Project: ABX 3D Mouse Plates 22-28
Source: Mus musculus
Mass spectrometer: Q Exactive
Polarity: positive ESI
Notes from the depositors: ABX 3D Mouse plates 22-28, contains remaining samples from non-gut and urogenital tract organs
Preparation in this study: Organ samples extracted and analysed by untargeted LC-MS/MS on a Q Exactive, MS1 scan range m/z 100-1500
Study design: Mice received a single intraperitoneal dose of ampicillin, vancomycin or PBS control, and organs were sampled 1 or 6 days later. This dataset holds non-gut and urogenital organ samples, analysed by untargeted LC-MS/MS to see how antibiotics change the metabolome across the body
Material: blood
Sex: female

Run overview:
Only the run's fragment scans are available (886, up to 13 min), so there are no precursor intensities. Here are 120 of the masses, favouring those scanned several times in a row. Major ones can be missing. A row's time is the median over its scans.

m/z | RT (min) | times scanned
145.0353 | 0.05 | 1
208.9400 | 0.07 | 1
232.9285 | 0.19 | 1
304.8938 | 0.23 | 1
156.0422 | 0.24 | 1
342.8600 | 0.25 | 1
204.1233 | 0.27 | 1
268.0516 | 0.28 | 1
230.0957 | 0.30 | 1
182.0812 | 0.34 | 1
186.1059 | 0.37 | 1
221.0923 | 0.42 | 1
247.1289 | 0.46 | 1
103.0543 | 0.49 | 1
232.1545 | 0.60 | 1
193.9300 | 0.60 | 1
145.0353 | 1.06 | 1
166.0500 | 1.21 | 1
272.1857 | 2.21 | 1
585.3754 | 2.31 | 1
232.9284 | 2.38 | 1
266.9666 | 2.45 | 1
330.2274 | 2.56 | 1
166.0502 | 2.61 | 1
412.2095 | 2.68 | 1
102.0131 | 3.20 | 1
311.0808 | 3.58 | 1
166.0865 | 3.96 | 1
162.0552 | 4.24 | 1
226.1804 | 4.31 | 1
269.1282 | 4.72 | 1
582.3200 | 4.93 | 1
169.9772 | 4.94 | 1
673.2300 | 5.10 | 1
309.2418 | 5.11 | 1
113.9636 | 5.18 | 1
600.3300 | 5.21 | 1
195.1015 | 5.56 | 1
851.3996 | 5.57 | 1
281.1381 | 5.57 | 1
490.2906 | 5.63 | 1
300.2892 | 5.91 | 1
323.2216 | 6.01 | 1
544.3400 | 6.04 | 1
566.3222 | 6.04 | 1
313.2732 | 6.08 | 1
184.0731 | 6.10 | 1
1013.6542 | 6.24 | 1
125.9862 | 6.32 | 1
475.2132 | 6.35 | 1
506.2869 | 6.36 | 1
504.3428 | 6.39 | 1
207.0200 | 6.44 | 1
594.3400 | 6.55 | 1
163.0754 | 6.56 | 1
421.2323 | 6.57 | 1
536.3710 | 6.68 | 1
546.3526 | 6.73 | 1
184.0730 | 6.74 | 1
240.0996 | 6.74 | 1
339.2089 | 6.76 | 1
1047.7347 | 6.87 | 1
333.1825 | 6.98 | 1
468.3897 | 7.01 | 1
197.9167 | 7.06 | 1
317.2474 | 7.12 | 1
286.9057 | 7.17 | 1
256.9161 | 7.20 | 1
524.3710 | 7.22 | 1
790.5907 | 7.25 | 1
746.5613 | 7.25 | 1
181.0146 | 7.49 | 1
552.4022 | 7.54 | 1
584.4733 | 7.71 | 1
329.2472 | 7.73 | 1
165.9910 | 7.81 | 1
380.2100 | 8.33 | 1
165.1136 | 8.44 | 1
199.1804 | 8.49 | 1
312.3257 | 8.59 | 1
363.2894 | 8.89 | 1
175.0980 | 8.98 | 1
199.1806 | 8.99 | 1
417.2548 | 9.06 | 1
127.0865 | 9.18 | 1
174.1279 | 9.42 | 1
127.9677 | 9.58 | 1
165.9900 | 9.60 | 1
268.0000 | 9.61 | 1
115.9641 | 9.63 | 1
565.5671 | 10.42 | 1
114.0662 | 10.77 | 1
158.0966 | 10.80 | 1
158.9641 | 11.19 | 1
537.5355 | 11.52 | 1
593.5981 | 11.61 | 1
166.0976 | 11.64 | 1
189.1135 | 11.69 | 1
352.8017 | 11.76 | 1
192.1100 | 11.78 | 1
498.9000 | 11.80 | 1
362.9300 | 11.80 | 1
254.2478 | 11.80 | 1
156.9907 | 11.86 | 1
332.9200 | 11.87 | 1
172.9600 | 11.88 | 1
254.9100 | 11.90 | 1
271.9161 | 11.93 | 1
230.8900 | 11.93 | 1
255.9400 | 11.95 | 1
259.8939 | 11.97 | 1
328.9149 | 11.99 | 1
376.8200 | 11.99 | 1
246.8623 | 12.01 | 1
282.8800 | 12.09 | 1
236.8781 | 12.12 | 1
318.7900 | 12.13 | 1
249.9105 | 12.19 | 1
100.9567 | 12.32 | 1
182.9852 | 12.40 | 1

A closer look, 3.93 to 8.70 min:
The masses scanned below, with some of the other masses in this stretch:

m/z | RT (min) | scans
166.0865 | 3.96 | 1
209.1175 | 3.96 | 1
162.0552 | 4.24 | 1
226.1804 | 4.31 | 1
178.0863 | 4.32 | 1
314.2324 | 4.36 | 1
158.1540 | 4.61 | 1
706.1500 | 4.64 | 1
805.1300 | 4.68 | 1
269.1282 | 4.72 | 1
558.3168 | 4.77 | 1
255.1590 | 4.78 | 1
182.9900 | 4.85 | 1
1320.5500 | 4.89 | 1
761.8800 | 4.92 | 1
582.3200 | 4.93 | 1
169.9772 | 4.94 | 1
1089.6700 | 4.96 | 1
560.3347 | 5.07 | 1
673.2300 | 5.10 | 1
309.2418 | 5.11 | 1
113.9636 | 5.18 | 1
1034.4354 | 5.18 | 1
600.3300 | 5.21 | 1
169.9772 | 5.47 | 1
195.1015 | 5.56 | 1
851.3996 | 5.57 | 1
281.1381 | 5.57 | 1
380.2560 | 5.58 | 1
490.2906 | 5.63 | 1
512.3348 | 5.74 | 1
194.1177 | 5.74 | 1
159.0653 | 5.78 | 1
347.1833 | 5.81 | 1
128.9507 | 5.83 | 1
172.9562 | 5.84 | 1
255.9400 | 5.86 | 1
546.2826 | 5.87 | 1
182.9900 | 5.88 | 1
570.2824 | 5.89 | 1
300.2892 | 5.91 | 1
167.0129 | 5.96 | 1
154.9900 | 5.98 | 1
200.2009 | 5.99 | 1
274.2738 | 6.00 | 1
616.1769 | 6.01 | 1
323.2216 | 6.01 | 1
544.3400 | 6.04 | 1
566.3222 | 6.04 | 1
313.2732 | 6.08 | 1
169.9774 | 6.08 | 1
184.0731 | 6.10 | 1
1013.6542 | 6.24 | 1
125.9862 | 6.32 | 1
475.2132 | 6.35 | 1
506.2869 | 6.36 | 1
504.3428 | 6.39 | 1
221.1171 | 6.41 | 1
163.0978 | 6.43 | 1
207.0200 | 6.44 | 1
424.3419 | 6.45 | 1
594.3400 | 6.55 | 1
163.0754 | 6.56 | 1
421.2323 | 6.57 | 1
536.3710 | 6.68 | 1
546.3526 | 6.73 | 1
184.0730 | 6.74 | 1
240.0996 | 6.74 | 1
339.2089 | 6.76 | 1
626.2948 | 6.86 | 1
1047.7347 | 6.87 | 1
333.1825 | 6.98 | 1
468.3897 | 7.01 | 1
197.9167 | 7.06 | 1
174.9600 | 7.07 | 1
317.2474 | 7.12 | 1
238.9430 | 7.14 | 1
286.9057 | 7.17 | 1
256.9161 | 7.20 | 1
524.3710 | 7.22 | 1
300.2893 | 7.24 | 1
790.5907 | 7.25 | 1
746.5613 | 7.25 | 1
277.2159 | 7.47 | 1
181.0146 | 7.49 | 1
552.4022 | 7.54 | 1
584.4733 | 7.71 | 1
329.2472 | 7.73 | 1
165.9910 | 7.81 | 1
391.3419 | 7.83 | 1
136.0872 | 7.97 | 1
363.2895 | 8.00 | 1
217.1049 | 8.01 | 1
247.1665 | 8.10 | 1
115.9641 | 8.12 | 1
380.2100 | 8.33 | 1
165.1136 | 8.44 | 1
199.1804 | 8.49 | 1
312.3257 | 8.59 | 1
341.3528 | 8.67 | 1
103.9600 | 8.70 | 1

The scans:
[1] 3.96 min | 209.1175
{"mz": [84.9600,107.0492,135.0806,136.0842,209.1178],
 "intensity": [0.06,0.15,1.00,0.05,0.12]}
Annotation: Likely formula C12H16O3 ([M+H]+, ion C12H17O3+). This scan alone may not settle the call.
Peaks:
  m/z 107.0492 C7H7O+
  m/z 135.0806 C9H11O+ (loss of C3H6O2)
  m/z 209.1178 C12H17O3+ precursor

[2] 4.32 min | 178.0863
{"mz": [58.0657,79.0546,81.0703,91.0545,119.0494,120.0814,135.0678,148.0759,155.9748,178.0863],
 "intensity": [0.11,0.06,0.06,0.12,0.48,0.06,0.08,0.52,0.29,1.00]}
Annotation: Composition C10H12NO2+; not identified further.
Peaks:
  m/z 58.0657 C3H8N+
  m/z 79.0546 C6H7+ (loss of C4H5NO2)
  m/z 81.0703 C6H9+ (loss of C4H3NO2)
  m/z 91.0545 C7H7+ (loss of C3H5NO2)
  m/z 119.0494 C8H7O+ (loss of C2H5NO)
  m/z 120.0814 C8H10N+ (loss of C2H2O2)
  m/z 135.0678 C8H9NO+•
  m/z 148.0759 C9H10NO+ (loss of CH2O)
  m/z 178.0863 C10H12NO2+ precursor

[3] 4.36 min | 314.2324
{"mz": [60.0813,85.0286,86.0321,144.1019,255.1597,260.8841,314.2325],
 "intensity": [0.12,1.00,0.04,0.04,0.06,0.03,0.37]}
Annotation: Fragments are those of a acylcarnitine. Mass fits CAR 10:1, C17H31NO4, as [M+H]+.
Peaks:
  m/z 60.0813 C3H10N+
  m/z 85.0286 C4H5O2+
  m/z 144.1019 C7H14NO2+
  m/z 255.1597 C14H23O4+ (loss of C3H9N)
  m/z 314.2325 C17H32NO4+ precursor

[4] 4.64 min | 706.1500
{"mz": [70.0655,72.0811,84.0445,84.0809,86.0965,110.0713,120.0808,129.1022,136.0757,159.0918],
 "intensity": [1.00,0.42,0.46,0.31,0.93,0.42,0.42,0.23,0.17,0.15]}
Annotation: Low-mass fragments fit 159.0918 C10H11N2+, 136.0757 C8H10NO+, 129.1022 C6H13N2O+, 120.0808 C8H10N+, 110.0713 C5H8N3+, 86.0965 C5H12N+, 84.0809 C5H10N+, 84.0445 C4H6NO+, 72.0811 C4H10N+, 70.0655 C4H8N+. No confident formula. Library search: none.

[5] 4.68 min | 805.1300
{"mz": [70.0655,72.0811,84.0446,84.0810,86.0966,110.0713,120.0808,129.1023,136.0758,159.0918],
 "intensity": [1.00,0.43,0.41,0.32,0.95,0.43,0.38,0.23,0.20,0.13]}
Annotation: Low-mass fragments fit 159.0918 C10H11N2+, 136.0758 C8H10NO+, 129.1023 C6H13N2O+, 120.0808 C8H10N+, 110.0713 C5H8N3+, 86.0966 C5H12N+, 84.0810 C5H10N+, 84.0446 C4H6NO+, 72.0811 C4H10N+, 70.0655 C4H8N+. No confident formula. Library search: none.

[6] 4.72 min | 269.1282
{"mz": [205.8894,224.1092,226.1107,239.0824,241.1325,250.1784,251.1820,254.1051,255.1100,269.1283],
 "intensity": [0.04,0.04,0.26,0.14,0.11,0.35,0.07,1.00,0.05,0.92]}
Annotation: Likely formula C16H16N2O2 ([M+H]+, ion C16H17N2O2+).
Possible structures for C16H16N2O2 [M+H]+ (probability):
  0.14 C=C1C=C(C)c2cc3c(C)cc(O)nc3c(O)c2N1C
  0.08 CC1=CC(C)N2C(=O)C3=C4C(C)=CC(C)N4C(=O)C3=C12
  0.08 CC1=C(C)CC2=C(C1)C(=O)c1nc(C)c(C)nc1C2=O
  0.03 CC1(C)C(=O)Nc2cc3c4c([nH]c3cc21)C(=O)CCC4 (in silico)
  0.67 something else
Peaks:
  m/z 226.1107 C14H14N2O+•
  m/z 239.0824 C14H11N2O2+ (loss of C2H6)
  m/z 254.1051 C15H14N2O2+•
  m/z 269.1283 C16H17N2O2+ precursor

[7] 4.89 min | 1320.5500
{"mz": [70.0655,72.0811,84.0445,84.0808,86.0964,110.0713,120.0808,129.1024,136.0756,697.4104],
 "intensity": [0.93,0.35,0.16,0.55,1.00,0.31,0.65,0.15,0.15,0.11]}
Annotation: Low-mass fragments fit 136.0756 C8H10NO+, 129.1024 C6H13N2O+, 120.0808 C8H10N+, 110.0713 C5H8N3+, 86.0964 C5H12N+, 84.0808 C5H10N+, 84.0445 C4H6NO+, 72.0811 C4H10N+, 70.0655 C4H8N+. No confident formula. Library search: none.

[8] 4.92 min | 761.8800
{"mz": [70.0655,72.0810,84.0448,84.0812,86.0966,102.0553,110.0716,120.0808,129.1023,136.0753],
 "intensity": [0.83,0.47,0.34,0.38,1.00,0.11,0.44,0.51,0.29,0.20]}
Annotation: Low-mass fragments fit 129.1023 C6H13N2O+, 120.0808 C8H10N+, 110.0716 C5H8N3+, 102.0553 C4H8NO2+, 86.0966 C5H12N+, 84.0812 C5H10N+, 84.0448 C4H6NO+, 72.0810 C4H10N+, 70.0655 C4H8N+. No confident formula. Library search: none.

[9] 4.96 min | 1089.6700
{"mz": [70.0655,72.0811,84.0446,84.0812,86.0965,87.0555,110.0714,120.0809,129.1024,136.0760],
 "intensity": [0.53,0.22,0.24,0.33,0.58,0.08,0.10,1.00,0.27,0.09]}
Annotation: Low-mass fragments fit 136.0760 C8H10NO+, 129.1024 C6H13N2O+, 120.0809 C8H10N+, 110.0714 C5H8N3+, 87.0555 C3H7N2O+, 86.0965 C5H12N+, 84.0812 C5H10N+, 84.0446 C4H6NO+, 72.0811 C4H10N+, 70.0655 C4H8N+. No confident formula. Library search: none.

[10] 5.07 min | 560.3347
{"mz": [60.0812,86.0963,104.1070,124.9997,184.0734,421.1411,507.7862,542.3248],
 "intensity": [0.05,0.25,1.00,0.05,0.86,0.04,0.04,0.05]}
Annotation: Composition C28H51NO8P+; not identified further. This ion alone may not settle the call.
Peaks:
  m/z 60.0812 C3H10N+
  m/z 86.0963 C5H12N+
  m/z 104.1070 C5H14NO+
  m/z 124.9997 C2H6O4P+
  m/z 184.0734 C5H15NO4P+
  m/z 542.3248 C28H49NO7P+ (loss of H2O)

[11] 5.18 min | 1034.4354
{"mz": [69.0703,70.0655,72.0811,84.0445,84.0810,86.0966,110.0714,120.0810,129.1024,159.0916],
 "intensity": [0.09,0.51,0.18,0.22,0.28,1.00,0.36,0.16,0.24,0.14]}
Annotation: Low-mass fragments fit 159.0916 C10H11N2+, 129.1024 C6H13N2O+, 120.0810 C8H10N+, 110.0714 C5H8N3+, 86.0966 C5H12N+, 84.0810 C5H10N+, 84.0445 C4H6NO+, 72.0811 C4H10N+, 70.0655 C4H8N+, 69.0703 C5H9+. No confident formula. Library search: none.

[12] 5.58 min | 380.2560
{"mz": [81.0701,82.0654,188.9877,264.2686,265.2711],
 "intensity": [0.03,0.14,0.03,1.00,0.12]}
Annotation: SPBP 18:1;O2, C18H38NO5P, [M+H]+ (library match). Compound class: sphingoid base phosphate.
Peaks:
  m/z 81.0701 C6H9+
  m/z 82.0654 C5H8N+

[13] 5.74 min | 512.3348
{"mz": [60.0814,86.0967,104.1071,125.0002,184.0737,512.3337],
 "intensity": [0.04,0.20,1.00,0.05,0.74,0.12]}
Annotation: Tentatively the lipid LPC 16:0;O (C24H50NO8P, [M+H]+).
Peaks:
  m/z 86.0967 C5H12N+
  m/z 104.1071 C5H14NO+
  m/z 125.0002 C2H6O4P+
  m/z 184.0737 C5H15NO4P+
  m/z 512.3337 C24H51NO8P+ precursor

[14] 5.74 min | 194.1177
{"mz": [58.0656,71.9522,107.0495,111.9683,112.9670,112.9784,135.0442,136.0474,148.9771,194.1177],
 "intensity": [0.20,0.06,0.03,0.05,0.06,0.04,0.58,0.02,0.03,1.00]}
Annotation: Tentatively (4-carboxyphenyl)methyl-trimethylazanium, C[N+](C)(C)Cc1ccc(C(=O)O)cc1 (C11H16NO2, [M]+).
Possible structures for C11H16NO2 [M]+ (probability):
  0.53 (4-carboxyphenyl)methyl-trimethylazanium, C[N+](C)(C)Cc1ccc(C(=O)O)cc1
  0.47 something else
Peaks:
  m/z 58.0656 C3H8N+
  m/z 107.0495 C7H7O+ (loss of C4H9NO)
  m/z 135.0442 C8H7O2+ (loss of C3H9N)
  m/z 194.1177 C11H16NO2+ precursor

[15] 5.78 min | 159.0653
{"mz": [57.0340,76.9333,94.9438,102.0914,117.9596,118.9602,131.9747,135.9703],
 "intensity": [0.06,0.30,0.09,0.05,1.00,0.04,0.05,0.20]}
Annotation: Reads as inorganic or metal-containing ion.

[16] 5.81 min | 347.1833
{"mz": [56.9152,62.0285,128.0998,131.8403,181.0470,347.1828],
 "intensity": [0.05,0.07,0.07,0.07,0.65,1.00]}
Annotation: Ion formula probably C18H28NaO5+. This ion alone may not settle the call.
Peaks:
  m/z 181.0470 C7H10NaO4+
  m/z 347.1828 C18H28NaO5+ precursor

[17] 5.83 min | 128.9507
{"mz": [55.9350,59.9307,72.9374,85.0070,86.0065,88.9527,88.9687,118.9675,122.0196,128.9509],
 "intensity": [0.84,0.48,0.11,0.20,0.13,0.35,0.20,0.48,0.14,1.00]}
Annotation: Reads as inorganic or metal-containing ion.

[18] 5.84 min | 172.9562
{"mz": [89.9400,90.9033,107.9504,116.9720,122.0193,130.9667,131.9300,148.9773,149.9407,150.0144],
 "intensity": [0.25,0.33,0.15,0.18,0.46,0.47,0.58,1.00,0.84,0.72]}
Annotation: Reads as inorganic or metal-containing ion.

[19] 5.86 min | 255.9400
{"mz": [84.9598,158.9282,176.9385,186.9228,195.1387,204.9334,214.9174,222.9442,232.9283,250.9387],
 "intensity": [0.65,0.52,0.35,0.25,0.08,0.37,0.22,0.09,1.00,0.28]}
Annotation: Reads as inorganic or metal-containing ion.

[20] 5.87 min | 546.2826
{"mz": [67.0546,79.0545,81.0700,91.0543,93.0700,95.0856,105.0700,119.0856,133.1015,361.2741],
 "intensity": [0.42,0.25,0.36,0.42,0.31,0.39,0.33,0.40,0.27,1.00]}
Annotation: Tentatively the lipid LPS 20:4 (C26H44NO9P, [M+H]+).
Peaks:
  m/z 67.0546 C5H7+
  m/z 79.0545 C6H7+
  m/z 81.0700 C6H9+
  m/z 91.0543 C7H7+
  m/z 93.0700 C7H9+
  m/z 95.0856 C7H11+
  m/z 105.0700 C8H9+
  m/z 119.0856 C9H11+
  m/z 133.1015 C10H13+
  m/z 361.2741 C23H37O3+

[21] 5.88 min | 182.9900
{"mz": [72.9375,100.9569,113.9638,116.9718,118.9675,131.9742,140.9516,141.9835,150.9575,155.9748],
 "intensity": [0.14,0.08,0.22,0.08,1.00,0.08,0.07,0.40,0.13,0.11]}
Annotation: Reads as inorganic or metal-containing ion.

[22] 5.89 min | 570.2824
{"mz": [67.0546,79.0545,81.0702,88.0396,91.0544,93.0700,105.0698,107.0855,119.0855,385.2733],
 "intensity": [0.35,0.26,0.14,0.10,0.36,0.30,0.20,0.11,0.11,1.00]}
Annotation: Composition C28H45NO9P+; not identified further. Likely class: Glycerophospholipids.
Peaks:
  m/z 67.0546 C5H7+
  m/z 79.0545 C6H7+
  m/z 81.0702 C6H9+
  m/z 88.0396 C3H6NO2+
  m/z 91.0544 C7H7+
  m/z 93.0700 C7H9+
  m/z 105.0698 C8H9+
  m/z 107.0855 C8H11+
  m/z 119.0855 C9H11+
  m/z 385.2733 C25H37O3+

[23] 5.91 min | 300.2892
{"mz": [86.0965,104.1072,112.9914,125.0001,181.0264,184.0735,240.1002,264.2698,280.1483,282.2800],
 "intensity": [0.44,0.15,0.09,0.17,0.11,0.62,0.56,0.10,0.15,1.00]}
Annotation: Losses from the precursor: H2O to 282.2800. Low-mass fragments fit 104.1072 C5H14NO+, 86.0965 C5H12N+. No confident formula. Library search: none.

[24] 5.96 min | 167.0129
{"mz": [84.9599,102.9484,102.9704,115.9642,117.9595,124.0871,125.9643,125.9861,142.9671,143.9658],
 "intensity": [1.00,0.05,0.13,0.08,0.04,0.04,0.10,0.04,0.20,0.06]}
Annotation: Reads as inorganic or metal-containing ion.

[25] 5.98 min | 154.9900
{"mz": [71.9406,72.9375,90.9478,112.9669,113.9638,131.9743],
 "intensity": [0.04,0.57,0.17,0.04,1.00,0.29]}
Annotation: Reads as inorganic or metal-containing ion.

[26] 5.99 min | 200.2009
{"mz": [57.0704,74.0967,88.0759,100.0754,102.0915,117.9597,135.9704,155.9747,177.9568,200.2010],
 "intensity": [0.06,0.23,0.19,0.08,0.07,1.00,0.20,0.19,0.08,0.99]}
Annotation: Likely formula C12H25NO ([M+H]+, ion C12H26NO+).

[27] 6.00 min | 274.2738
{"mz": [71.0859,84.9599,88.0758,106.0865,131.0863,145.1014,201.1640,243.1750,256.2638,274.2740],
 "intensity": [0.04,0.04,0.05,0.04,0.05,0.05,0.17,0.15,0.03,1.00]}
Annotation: Ion formula probably C16H36NO2+. This scan alone may not settle the call.

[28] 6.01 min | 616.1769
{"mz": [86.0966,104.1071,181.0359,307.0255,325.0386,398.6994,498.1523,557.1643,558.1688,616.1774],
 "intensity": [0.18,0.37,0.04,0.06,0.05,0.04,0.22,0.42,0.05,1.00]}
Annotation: Low-mass fragments fit 104.1071 C5H14NO+, 86.0966 C5H12N+. No confident formula. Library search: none.

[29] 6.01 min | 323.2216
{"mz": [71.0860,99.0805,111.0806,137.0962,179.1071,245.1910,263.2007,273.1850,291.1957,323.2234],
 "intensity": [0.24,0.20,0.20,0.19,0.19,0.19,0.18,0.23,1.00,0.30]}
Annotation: Likely formula C19H30O4 ([M+H]+, ion C19H31O4+).
Peaks:
  m/z 71.0860 C5H11+
  m/z 99.0805 C6H11O+
  m/z 111.0806 C7H11O+
  m/z 137.0962 C9H13O+
  m/z 179.1071 C11H15O2+
  m/z 245.1910 C17H25O+ (loss of C2H6O3)
  m/z 263.2007 C17H27O2+ (loss of C2H4O2)
  m/z 273.1850 C18H25O2+
  m/z 291.1957 C18H27O3+ (loss of CH4O)
  m/z 323.2234 C19H31O4+ precursor

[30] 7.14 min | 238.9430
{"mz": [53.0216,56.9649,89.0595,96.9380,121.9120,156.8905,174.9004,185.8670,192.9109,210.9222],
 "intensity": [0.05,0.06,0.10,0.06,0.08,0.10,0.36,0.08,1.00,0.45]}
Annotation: Reads as inorganic or metal-containing ion.

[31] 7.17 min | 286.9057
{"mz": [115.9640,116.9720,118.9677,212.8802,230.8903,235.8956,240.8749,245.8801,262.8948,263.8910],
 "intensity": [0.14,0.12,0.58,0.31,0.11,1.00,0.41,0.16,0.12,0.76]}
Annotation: Reads as inorganic or metal-containing ion.

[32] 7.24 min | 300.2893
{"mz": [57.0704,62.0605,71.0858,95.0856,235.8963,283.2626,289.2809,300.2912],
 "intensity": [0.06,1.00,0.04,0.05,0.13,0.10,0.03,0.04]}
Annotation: Lipid: NAE 16:0 (C18H37NO2, [M+H]+).
Peaks:
  m/z 57.0704 C4H9+
  m/z 62.0605 C2H8NO+
  m/z 95.0856 C7H11+
  m/z 283.2626 C18H35O2+ (loss of NH3)
  m/z 300.2912 C18H38NO2+ precursor

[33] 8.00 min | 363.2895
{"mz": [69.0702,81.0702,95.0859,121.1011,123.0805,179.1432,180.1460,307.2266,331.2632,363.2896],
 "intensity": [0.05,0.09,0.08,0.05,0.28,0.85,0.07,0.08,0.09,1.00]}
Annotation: Likely formula C23H38O3 ([M+H]+, ion C23H39O3+). Likely class: Fatty Acyls.
Possible structures for C23H38O3 [M+H]+ (probability):
  0.56 methyl 11-(3,4-dimethyl-5-pentylfuran-2-yl)undec-10-enoate, CCCCCc1oc(C=CCCCCCCCCC(=O)OC)c(C)c1C
  0.44 something else
Peaks:
  m/z 69.0702 C5H9+
  m/z 81.0702 C6H9+
  m/z 95.0859 C7H11+
  m/z 121.1011 C9H13+
  m/z 123.0805 C8H11O+
  m/z 179.1432 C12H19O+
  m/z 307.2266 C19H31O3+ (loss of C4H8)
  m/z 331.2632 C22H35O2+ (loss of CH4O)
  m/z 363.2896 C23H39O3+ precursor

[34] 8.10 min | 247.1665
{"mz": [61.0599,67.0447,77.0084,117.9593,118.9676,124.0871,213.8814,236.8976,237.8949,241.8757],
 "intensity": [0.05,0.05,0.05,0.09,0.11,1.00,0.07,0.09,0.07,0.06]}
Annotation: Composition C12H19N6+; not identified further.
Peaks:
  m/z 124.0871 C6H10N3+

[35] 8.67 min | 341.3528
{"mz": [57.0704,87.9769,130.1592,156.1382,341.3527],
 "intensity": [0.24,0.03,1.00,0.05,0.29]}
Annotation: Likely formula C21H44N2O ([M+H]+, ion C21H45N2O+). Likely class: Organic carbonic acids and derivatives.
Possible structures for C21H44N2O [M+H]+ (probability):
  0.48 1,1-dibutyl-3-dodecylurea, CCCCCCCCCCCCNC(=O)N(CCCC)CCCC
  0.52 something else
Peaks:
  m/z 57.0704 C4H9+
  m/z 130.1592 C8H20N+
  m/z 156.1382 C9H18NO+
  m/z 341.3527 C21H45N2O+ precursor

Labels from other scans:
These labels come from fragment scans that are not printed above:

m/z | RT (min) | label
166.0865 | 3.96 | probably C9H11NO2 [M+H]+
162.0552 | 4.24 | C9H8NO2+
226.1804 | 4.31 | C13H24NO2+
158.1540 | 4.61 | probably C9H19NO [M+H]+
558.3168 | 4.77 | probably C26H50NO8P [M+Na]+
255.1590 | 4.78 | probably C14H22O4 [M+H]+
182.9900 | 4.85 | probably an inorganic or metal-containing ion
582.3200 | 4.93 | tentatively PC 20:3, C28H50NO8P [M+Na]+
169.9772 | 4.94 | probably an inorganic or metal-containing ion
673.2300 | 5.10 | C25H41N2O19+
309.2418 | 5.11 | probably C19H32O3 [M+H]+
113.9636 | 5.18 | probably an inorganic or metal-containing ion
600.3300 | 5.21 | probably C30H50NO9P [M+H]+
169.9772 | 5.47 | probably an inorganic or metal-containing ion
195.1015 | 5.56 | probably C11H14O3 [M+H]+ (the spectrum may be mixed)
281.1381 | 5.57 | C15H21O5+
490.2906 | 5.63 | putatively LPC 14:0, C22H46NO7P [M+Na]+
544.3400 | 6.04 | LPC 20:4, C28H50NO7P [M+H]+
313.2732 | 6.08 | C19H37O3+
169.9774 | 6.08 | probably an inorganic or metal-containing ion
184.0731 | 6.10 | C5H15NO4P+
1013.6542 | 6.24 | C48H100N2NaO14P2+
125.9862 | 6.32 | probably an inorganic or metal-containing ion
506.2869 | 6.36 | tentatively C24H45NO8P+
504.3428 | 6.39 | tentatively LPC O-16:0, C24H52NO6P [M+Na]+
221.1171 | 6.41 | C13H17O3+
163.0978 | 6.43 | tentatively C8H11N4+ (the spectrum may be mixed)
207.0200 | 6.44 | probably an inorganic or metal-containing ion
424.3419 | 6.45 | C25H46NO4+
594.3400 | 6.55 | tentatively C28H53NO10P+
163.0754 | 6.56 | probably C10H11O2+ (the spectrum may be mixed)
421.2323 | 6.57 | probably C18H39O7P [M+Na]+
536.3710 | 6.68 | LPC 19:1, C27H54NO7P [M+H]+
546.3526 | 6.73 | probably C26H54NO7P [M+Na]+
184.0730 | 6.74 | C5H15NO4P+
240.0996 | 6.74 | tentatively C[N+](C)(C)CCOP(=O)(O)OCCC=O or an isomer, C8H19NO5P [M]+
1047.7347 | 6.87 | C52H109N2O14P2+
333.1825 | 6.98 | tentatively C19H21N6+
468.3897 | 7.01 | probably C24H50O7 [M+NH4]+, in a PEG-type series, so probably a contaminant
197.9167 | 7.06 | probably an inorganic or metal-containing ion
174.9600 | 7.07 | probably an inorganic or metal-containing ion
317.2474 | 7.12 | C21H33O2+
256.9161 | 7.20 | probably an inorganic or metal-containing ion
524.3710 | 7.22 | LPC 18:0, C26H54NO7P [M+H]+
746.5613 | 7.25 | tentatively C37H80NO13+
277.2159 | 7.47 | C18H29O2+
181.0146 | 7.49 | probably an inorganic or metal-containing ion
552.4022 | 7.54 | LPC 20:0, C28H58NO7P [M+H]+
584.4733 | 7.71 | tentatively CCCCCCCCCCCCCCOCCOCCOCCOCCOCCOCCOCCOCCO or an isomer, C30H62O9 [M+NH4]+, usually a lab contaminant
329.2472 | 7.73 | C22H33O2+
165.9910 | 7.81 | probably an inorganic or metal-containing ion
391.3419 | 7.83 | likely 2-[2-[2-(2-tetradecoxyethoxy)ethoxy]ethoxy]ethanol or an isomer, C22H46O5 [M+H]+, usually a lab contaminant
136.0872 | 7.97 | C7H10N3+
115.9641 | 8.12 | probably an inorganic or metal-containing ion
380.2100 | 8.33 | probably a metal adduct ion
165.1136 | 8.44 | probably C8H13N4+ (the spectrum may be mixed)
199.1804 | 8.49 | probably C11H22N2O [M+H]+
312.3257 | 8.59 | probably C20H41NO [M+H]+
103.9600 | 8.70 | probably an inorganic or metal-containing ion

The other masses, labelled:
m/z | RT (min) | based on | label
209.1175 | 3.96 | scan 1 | probably C12H16O3 [M+H]+
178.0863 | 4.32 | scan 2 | C10H12NO2+
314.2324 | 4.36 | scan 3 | CAR 10:1, C17H31NO4 [M+H]+
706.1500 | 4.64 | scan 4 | no label
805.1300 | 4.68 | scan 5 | no label
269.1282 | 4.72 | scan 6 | probably C16H16N2O2 [M+H]+
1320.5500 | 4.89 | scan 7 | no label
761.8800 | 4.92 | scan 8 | no label
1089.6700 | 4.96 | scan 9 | no label
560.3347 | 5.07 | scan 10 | probably C28H51NO8P+
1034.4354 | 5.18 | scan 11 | no label
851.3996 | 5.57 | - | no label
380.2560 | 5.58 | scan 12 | putatively SPBP 18:1;O2, C18H38NO5P [M+H]+
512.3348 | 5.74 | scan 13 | tentatively LPC 16:0;O, C24H50NO8P [M+H]+
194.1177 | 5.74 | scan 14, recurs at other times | tentatively (4-carboxyphenyl)methyl-trimethylazanium, C11H16NO2 [M]+, usually a lab contaminant (perhaps background, or a peak's tail)
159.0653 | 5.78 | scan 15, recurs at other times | probably an inorganic or metal-containing ion (perhaps background, or a peak's tail)
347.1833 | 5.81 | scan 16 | tentatively C18H28NaO5+
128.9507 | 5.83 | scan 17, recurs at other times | probably an inorganic or metal-containing ion (perhaps background, or a peak's tail)
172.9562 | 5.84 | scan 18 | probably an inorganic or metal-containing ion
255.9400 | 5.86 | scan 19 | probably an inorganic or metal-containing ion
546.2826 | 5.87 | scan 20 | tentatively LPS 20:4, C26H44NO9P [M+H]+
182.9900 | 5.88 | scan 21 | probably an inorganic or metal-containing ion
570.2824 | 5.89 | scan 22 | C28H45NO9P+
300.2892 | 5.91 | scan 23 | no label
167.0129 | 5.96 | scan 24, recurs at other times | probably an inorganic or metal-containing ion (perhaps background, or a peak's tail)
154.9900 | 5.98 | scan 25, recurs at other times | probably an inorganic or metal-containing ion (perhaps background, or a peak's tail)
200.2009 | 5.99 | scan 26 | probably C12H25NO [M+H]+
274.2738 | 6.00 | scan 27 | tentatively C16H36NO2+
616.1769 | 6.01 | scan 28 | no label
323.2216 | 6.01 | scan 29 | probably C19H30O4 [M+H]+
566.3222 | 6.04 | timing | probably [M+Na]+ of the molecule that gives 544.3400 (LPC 20:4)
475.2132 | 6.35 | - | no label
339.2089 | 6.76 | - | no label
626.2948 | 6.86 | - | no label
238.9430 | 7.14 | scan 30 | probably an inorganic or metal-containing ion
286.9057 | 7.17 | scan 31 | probably an inorganic or metal-containing ion
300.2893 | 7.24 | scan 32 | NAE 16:0, C18H37NO2 [M+H]+
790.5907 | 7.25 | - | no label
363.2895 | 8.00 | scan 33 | probably C23H38O3 [M+H]+
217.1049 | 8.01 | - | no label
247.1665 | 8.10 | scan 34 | C12H19N6+
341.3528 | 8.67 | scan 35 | probably C21H44N2O [M+H]+

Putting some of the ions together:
- At 6.04 min, 2 masses probably come from one molecule, LPC 20:4 (C28H50NO7P): 544.3400 [M+H]+ and 566.3222 [M+Na]+.